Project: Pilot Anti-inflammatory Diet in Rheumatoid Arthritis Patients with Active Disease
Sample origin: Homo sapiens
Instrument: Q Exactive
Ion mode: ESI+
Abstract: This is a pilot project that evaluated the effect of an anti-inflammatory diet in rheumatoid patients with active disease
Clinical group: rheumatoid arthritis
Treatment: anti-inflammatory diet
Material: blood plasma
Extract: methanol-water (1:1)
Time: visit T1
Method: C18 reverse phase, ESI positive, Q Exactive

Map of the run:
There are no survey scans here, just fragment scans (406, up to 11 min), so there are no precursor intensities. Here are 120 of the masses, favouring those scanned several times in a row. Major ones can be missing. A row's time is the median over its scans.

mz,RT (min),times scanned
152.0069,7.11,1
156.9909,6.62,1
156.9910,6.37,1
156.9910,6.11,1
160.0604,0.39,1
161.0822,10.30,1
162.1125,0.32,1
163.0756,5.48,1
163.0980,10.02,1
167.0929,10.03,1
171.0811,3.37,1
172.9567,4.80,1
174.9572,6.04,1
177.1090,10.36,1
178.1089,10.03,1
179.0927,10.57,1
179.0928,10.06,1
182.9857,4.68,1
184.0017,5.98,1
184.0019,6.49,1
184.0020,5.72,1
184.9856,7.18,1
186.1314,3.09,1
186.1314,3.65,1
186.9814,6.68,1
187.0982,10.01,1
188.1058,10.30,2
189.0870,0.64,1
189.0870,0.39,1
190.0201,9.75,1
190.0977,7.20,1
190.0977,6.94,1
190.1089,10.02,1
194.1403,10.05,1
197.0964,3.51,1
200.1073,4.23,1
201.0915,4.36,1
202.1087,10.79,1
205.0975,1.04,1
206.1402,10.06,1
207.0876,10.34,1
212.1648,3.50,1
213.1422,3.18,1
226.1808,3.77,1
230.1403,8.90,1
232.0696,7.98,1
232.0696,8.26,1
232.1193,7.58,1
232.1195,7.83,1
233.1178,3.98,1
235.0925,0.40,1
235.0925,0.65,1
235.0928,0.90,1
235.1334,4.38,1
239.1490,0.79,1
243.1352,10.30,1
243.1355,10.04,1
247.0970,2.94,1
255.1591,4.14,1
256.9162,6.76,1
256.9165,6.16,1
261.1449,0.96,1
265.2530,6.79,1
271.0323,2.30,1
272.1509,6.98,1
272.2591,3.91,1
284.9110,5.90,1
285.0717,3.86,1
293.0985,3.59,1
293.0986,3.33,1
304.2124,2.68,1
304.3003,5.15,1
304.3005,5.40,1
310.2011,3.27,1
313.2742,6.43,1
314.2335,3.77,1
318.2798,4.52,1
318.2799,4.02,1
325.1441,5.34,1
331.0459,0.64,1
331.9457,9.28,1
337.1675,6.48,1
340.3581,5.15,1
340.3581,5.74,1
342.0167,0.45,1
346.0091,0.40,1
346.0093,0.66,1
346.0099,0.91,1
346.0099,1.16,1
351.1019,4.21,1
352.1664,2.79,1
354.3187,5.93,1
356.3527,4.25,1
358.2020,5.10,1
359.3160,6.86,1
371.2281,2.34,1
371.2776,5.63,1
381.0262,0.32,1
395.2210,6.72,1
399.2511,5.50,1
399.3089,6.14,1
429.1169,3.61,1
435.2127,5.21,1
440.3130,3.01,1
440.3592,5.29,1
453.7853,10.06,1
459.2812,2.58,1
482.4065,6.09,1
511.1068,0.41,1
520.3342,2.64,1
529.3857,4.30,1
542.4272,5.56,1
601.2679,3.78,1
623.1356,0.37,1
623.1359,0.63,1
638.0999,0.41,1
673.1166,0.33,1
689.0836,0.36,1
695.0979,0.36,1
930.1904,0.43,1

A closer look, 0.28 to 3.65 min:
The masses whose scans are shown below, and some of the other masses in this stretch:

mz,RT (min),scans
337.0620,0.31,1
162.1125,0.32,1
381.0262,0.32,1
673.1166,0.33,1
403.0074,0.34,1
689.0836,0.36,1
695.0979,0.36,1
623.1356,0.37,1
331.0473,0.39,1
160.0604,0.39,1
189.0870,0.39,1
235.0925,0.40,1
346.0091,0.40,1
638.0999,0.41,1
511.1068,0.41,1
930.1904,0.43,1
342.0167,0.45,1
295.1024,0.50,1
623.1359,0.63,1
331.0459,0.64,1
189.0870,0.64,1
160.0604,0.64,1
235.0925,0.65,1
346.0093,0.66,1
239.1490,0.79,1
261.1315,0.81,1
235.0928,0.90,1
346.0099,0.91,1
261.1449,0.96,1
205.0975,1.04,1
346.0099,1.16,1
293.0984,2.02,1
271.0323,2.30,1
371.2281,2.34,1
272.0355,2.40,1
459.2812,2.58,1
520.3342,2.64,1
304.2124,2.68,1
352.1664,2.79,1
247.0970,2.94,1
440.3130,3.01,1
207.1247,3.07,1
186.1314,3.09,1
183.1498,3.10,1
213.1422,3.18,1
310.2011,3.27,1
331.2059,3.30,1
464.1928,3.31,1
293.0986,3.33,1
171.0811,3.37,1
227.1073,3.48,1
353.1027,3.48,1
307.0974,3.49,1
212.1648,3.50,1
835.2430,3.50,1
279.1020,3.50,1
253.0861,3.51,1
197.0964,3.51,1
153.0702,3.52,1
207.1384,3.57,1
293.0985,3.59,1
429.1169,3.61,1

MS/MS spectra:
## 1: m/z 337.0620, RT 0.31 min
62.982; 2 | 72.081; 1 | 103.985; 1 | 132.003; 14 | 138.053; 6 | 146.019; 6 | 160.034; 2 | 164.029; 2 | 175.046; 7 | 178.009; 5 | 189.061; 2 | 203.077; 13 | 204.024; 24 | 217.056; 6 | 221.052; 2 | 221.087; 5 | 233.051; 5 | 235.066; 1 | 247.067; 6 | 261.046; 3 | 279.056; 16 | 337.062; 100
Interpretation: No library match. Ranked ion formulas (unconfirmed): C16H14N2NaO3S+, score 0.10.

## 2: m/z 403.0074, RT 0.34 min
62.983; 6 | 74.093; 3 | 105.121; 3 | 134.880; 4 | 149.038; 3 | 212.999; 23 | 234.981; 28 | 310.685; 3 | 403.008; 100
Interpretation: Likely inorganic or metal-containing ion.

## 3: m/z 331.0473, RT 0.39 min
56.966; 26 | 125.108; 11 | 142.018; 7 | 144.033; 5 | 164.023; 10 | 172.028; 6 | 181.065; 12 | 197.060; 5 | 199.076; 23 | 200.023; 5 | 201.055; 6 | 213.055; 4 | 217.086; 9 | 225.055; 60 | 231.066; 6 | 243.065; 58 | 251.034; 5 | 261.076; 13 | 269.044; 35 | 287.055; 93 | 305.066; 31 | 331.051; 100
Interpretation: Probably not a sample metabolite as such: calcium adduct ion, CaC15H15O6+.

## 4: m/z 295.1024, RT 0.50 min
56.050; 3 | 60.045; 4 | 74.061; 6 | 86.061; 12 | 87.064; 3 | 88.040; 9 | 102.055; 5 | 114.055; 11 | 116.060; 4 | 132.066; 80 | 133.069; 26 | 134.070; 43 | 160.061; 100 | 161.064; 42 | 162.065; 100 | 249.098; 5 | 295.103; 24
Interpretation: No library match. Formula: undetermined. By mass alone: 132.066 C5H10NO3+, 114.055 C5H8NO2+, 88.040 C3H6NO2+, 86.061 C4H8NO+, 74.061 C3H8NO+.

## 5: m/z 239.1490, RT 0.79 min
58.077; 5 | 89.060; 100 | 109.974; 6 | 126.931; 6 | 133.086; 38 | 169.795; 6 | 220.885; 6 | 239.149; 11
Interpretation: [M+H]+ of C10H22O6; best candidate, uncertain: pentaethylene glycol, OCCOCCOCCOCCOCCO.
Fragment ions:
- 89.060 C4H9O2+
- 133.086 C6H13O3+
- 239.149 C10H23O6+ precursor
Chance of each structure for C10H22O6 [M+H]+:
- pentaethylene glycol, OCCOCCOCCOCCOCCO, p=69%
- none of these, p=31%

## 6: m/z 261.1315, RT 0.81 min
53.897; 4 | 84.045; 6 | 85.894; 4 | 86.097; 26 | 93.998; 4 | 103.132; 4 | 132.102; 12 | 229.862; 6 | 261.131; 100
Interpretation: Elutes with scan 5, and together they fit one molecule, C10H22O6, as [M+H]+ there and [M+Na]+ here. From this scan alone: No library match. Formula: undetermined. By mass alone: 132.102 C6H14NO2+, 86.097 C5H12N+, 84.045 C4H6NO+. Commonly read as 86.097 (leucine or isoleucine immonium), 84.045 (glutamate or glutamine fragment), though other structures fit.

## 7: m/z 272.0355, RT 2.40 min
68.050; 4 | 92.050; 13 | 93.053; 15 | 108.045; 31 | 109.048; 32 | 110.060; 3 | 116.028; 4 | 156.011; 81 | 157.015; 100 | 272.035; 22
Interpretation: Best ion formula, uncertain: C12H11NNaO3S+.

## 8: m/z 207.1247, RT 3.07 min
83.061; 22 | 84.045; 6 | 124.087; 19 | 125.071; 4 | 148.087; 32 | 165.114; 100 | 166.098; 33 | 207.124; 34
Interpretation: The ion is C10H15N4O+.
Fragment ions:
- 83.061 C4H7N2+
- 84.045 C4H6NO+
- 124.087 C6H10N3+ loss of C4H5NO
- 148.087 C8H10N3+ loss of C2H5NO
- 165.114 C8H13N4+ loss of C2H2O
- 166.098 C8H12N3O+ loss of C2H3N
- 207.124 C10H15N4O+ precursor

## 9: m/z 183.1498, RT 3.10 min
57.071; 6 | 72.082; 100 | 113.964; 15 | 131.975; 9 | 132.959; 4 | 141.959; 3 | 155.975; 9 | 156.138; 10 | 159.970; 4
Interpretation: Likely formula C10H18N2O ([M+H]+, ion C10H19N2O+).
Fragment ions:
- 57.071 C4H9+
- 72.082 C4H10N+
- 156.138 C9H18NO+ loss of HCN

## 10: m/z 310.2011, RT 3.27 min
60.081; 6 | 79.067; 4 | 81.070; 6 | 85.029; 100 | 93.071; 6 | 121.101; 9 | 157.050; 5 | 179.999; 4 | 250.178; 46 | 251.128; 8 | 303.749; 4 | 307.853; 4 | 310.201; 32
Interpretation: CAR 10:3, C17H27NO4, [M+H]+; acylcarnitine by its class-specific fragments.
Fragment ions:
- 60.081 C3H10N+
- 81.070 C6H9+
- 85.029 C4H5O2+
- 93.071 C7H9+
- 121.101 C9H13+
- 157.050 C7H9O4+
- 251.128 C14H19O4+ loss of C3H9N
- 310.201 C17H28NO4+ precursor

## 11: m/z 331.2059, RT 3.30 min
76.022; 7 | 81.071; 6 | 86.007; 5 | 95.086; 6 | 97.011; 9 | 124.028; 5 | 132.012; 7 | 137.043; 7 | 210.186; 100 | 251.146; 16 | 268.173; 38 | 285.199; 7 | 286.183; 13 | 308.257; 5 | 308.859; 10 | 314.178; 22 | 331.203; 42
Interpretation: The ion is C16H31N2O3S+.
Fragment ions:
- 76.022 C2H6NS+
- 81.071 C6H9+
- 86.007 C3H4NS+
- 95.086 C7H11+
- 97.011 C5H5S+
- 132.012 C4H6NO2S+
- 137.043 C8H9S+
- 210.186 C13H24NO+
- 251.146 C15H23OS+
- 268.173 C15H26NOS+ loss of CH5NO2
- 285.199 C15H29N2OS+ loss of CH2O2
- 286.183 C15H28NO2S+ loss of CH3NO
- 331.203 C16H31N2O3S+ precursor

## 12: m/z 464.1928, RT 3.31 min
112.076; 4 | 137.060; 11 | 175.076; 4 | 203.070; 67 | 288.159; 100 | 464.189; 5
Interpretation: Likely formula C23H29NO9 ([M+H]+, ion C23H30NO9+). Likely class: Organooxygen compounds.
Fragment ions:
- 137.060 C8H9O2+
- 203.070 C12H11O3+
- 288.159 C17H22NO3+
- 464.189 C23H30NO9+ precursor
Chance of each structure for C23H29NO9 [M+H]+:
- COc1cc(C=CC=CC(=O)N2CCCCC2)ccc1OC1OC(C(=O)O)C(O)C(O)C1O (in silico), p=21%
- COc1ccc(C=CC=CC(=O)N2CCCCC2)cc1OC1OC(C(=O)O)C(O)C(O)C1O (in silico), p=3%
- none of these, p=76%

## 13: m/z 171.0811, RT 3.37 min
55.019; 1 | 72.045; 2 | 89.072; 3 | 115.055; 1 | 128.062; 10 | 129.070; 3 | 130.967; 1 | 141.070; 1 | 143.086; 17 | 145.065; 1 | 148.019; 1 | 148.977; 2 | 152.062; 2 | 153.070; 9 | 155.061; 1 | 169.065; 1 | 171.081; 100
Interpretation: The ion is C12H11O+.
Fragment ions:
- 55.019 C3H3O+
- 115.055 C9H7+ loss of C3H4O
- 128.062 C10H8+•
- 129.070 C10H9+ loss of C2H2O
- 141.070 C11H9+ loss of CH2O
- 143.086 C11H11+ loss of CO
- 145.065 C10H9O+ loss of C2H2
- 152.062 C12H8+•
- 153.070 C12H9+ loss of H2O
- 171.081 C12H11O+ precursor

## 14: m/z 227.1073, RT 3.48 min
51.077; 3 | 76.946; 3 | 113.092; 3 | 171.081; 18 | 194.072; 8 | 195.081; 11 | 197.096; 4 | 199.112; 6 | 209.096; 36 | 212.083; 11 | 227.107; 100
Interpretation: The ion is C15H15O2+.
Fragment ions:
- 171.081 C12H11O+ loss of C3H4O
- 194.072 C14H10O+•
- 195.081 C14H11O+ loss of CH4O
- 197.096 C14H13O+ loss of CH2O
- 199.112 C14H15O+ loss of CO
- 209.096 C15H13O+ loss of H2O
- 227.107 C15H15O2+ precursor

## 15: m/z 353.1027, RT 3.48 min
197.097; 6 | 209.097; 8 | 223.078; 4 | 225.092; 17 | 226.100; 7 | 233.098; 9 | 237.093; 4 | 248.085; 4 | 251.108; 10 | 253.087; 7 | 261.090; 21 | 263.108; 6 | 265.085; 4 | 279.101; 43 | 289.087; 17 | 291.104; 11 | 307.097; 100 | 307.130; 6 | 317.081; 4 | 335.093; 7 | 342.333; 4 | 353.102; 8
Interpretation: The ion is C20H17O6+.
Fragment ions:
- 197.097 C14H13O+
- 209.097 C15H13O+
- 225.092 C15H13O2+
- 253.087 C16H13O3+
- 263.108 C18H15O2+ loss of C2H2O4
- 279.101 C18H15O3+ loss of C2H2O3
- 289.087 C19H13O3+ loss of CH2O2 + H2O
- 307.097 C19H15O4+ loss of CH2O2
- 335.093 C20H15O5+ loss of H2O
- 353.102 C20H17O6+ precursor

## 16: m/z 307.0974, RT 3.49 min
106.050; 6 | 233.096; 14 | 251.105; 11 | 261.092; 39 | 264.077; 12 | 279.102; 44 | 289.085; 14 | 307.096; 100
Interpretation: The ion is C19H15O4+.
Fragment ions:
- 233.096 C17H13O+ loss of C2H2O3
- 261.092 C18H13O2+ loss of CH2O2
- 279.102 C18H15O3+ loss of CO
- 307.096 C19H15O4+ precursor
Chance of each structure for C19H14O4 [M+H]+:
- 1,6,6-trimethylnaphtho[1,2-g][1]benzofuran-7,10,11-trione, Cc1coc2c1C(=O)C(=O)c1c-2ccc2c1C=CC(=O)C2(C)C, p=16%
- 8-benzoyl-5-hydroxy-2,7-dimethylnaphthalene-1,4-dione, CC1=CC(=O)c2c(O)cc(C)c(C(=O)c3ccccc3)c2C1=O, p=6%
- 4,5-dihydroxy-9-methoxy-2-methylbenzo[b]fluoren-10-one, COc1cccc2c1C(=O)C1=Cc3cc(C)cc(O)c3C1=C2O, p=5%
- none of these, p=73%

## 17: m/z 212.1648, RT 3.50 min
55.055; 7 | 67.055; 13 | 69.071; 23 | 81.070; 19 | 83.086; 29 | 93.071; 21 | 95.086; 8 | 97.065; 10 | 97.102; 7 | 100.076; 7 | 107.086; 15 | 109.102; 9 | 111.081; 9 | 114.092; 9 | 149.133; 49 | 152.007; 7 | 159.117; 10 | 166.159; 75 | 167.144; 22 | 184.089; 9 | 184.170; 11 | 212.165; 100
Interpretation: The ion is C12H22NO2+.
Fragment ions:
- 55.055 C4H7+
- 67.055 C5H7+
- 69.071 C5H9+
- 81.070 C6H9+
- 83.086 C6H11+
- 93.071 C7H9+
- 95.086 C7H11+
- 97.065 C6H9O+
- 97.102 C7H13+
- 100.076 C5H10NO+
- 107.086 C8H11+
- 109.102 C8H13+
- 111.081 C7H11O+
- 114.092 C6H12NO+ loss of C6H10O
- 149.133 C11H17+ loss of CH5NO2
- 159.117 C12H15+ loss of 2 H2O + NH3
- 166.159 C11H20N+ loss of CH2O2
- 167.144 C11H19O+ loss of CH3NO
- 184.170 C11H22NO+ loss of CO
- 212.165 C12H22NO2+ precursor
Chance of each structure:
- azacyclotridecane-2,13-dione, O=C1CCCCCCCCCCC(=O)N1 as [M+H]+, p=16%
- 12-amino-12-oxododecanoic acid, NC(=O)CCCCCCCCCCC(=O)O as [M+H-H2O]+ (in silico), p=9%
- none of these, p=75%

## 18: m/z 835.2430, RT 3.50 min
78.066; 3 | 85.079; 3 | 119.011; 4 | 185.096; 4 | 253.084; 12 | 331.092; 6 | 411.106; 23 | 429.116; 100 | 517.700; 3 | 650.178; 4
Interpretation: Best ion formula, uncertain: C40H44NaO18+.
Fragment ions:
- 119.011 C5H4NaO2+
- 253.084 C14H14NaO3+
- 411.106 C20H20NaO8+
- 429.116 C20H22NaO9+

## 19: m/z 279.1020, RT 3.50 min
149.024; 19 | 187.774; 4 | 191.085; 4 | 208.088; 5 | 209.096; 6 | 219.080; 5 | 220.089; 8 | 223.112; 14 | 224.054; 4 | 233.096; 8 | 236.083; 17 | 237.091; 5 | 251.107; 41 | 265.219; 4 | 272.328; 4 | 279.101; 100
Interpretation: The ion is C18H15O3+.
Fragment ions:
- 149.024 C8H5O3+
- 191.085 C15H11+ loss of C3H4O3
- 208.088 C15H12O+•
- 209.096 C15H13O+ loss of C3H2O2
- 219.080 C16H11O+ loss of C2H4O2
- 220.089 C16H12O+•
- 223.112 C16H15O+ loss of C2O2
- 233.096 C17H13O+ loss of CH2O2
- 236.083 C16H12O2+•
- 237.091 C16H13O2+ loss of C2H2O
- 251.107 C17H15O2+ loss of CO
- 279.101 C18H15O3+ precursor

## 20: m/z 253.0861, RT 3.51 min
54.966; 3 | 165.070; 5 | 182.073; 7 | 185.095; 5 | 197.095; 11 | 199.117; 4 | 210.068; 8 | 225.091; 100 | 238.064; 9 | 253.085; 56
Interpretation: The ion is C16H13O3+.
Fragment ions:
- 165.070 C13H9+ loss of C3H4O3
- 225.091 C15H13O2+ loss of CO
- 253.085 C16H13O3+ precursor

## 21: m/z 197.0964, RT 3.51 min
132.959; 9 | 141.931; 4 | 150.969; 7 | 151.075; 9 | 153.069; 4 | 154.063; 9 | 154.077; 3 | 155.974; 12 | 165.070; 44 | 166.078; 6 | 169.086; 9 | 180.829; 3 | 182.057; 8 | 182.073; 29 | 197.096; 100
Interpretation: Likely formula C14H12O ([M+H]+, ion C14H13O+).
Fragment ions:
- 153.069 C12H9+ loss of C2H4O
- 165.070 C13H9+ loss of CH4O
- 166.078 C13H10+•
- 182.073 C13H10O+•
- 197.096 C14H13O+ precursor

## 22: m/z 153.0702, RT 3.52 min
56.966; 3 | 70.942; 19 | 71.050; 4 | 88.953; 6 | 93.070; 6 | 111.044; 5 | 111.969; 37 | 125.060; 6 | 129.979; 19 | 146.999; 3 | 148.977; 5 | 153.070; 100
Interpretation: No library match. Formula: undetermined.

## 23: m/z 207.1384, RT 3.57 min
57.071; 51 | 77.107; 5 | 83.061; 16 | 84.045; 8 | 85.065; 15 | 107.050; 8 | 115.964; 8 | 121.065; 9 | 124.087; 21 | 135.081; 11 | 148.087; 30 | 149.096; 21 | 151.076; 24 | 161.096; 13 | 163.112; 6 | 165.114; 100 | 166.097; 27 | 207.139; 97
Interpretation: Likely formula C13H18O2 ([M+H]+, ion C13H19O2+).

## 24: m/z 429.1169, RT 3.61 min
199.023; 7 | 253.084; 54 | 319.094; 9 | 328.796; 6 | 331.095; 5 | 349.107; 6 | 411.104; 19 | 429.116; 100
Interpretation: Best ion formula, uncertain: C20H22NaO9+.
Fragment ions:
- 199.023 C6H8NaO6+
- 253.084 C14H14NaO3+
- 319.094 C18H16NaO4+
- 411.104 C20H20NaO8+ loss of H2O
- 429.116 C20H22NaO9+ precursor
Chance of each structure for C20H22O9 [M+Na]+:
- O=C(O)C1OC(Oc2cccc(CCc3cc(O)cc(O)c3)c2)C(O)C(O)C1O, p=44%
- none of these, p=56%

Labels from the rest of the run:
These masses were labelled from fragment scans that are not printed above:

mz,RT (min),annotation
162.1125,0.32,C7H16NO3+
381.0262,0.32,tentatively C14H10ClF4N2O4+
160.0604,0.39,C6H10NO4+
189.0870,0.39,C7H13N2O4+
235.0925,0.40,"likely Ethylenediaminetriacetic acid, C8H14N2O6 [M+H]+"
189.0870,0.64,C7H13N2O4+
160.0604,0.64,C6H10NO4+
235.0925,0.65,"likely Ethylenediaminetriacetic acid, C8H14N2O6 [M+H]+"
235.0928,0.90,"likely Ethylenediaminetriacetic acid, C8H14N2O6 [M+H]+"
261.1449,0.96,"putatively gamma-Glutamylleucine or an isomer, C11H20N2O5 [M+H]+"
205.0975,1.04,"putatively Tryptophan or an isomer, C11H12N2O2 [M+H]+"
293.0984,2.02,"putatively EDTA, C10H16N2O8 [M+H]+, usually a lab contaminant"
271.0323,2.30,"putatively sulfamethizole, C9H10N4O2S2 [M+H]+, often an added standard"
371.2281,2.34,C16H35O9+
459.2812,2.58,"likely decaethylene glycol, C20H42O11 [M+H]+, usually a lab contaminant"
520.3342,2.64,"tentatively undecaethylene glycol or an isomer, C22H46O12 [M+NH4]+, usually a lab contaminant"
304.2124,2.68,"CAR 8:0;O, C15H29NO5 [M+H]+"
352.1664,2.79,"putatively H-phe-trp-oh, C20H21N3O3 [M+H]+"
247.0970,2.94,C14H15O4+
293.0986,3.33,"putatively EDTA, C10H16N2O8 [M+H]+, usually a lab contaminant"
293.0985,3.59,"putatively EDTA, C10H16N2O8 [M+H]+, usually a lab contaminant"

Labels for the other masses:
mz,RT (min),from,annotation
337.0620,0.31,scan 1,unknown
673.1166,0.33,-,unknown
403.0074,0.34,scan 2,probably an inorganic or metal-containing ion
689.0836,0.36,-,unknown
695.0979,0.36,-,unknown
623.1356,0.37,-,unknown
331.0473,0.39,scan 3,probably a calcium adduct ion
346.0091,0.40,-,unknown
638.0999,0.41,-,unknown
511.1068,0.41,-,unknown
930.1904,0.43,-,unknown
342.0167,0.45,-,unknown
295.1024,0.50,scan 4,unknown
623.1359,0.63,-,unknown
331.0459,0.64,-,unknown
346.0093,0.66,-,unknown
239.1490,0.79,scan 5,"tentatively pentaethylene glycol, C10H22O6 [M+H]+, usually a lab contaminant"
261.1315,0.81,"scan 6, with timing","probably [M+Na]+ of the molecule that gives 239.1490 (tentatively pentaethylene glycol), usually a lab contaminant"
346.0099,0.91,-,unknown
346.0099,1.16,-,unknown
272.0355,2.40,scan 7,tentatively C12H11NNaO3S+
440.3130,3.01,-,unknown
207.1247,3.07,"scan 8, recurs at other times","C10H15N4O+ (perhaps background, or a peak's tail)"
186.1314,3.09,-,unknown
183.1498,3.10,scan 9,probably C10H18N2O [M+H]+
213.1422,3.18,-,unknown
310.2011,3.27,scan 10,"CAR 10:3, C17H27NO4 [M+H]+"
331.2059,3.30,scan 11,C16H31N2O3S+
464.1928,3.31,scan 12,probably C23H29NO9 [M+H]+
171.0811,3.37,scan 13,C12H11O+
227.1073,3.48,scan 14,C15H15O2+
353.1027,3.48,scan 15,C20H17O6+
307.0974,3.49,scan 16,C19H15O4+
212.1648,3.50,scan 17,C12H22NO2+
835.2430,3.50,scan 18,tentatively C40H44NaO18+
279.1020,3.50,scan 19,C18H15O3+
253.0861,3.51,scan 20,C16H13O3+
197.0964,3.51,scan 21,probably C14H12O [M+H]+
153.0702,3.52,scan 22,unknown
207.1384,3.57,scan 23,probably C13H18O2 [M+H]+
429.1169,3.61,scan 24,tentatively C20H22NaO9+

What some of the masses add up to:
- At 0.79 min, 2 masses probably come from one molecule, tentatively pentaethylene glycol (C10H22O6), usually a lab contaminant: 239.1490 [M+H]+ and 261.1315 [M+Na]+.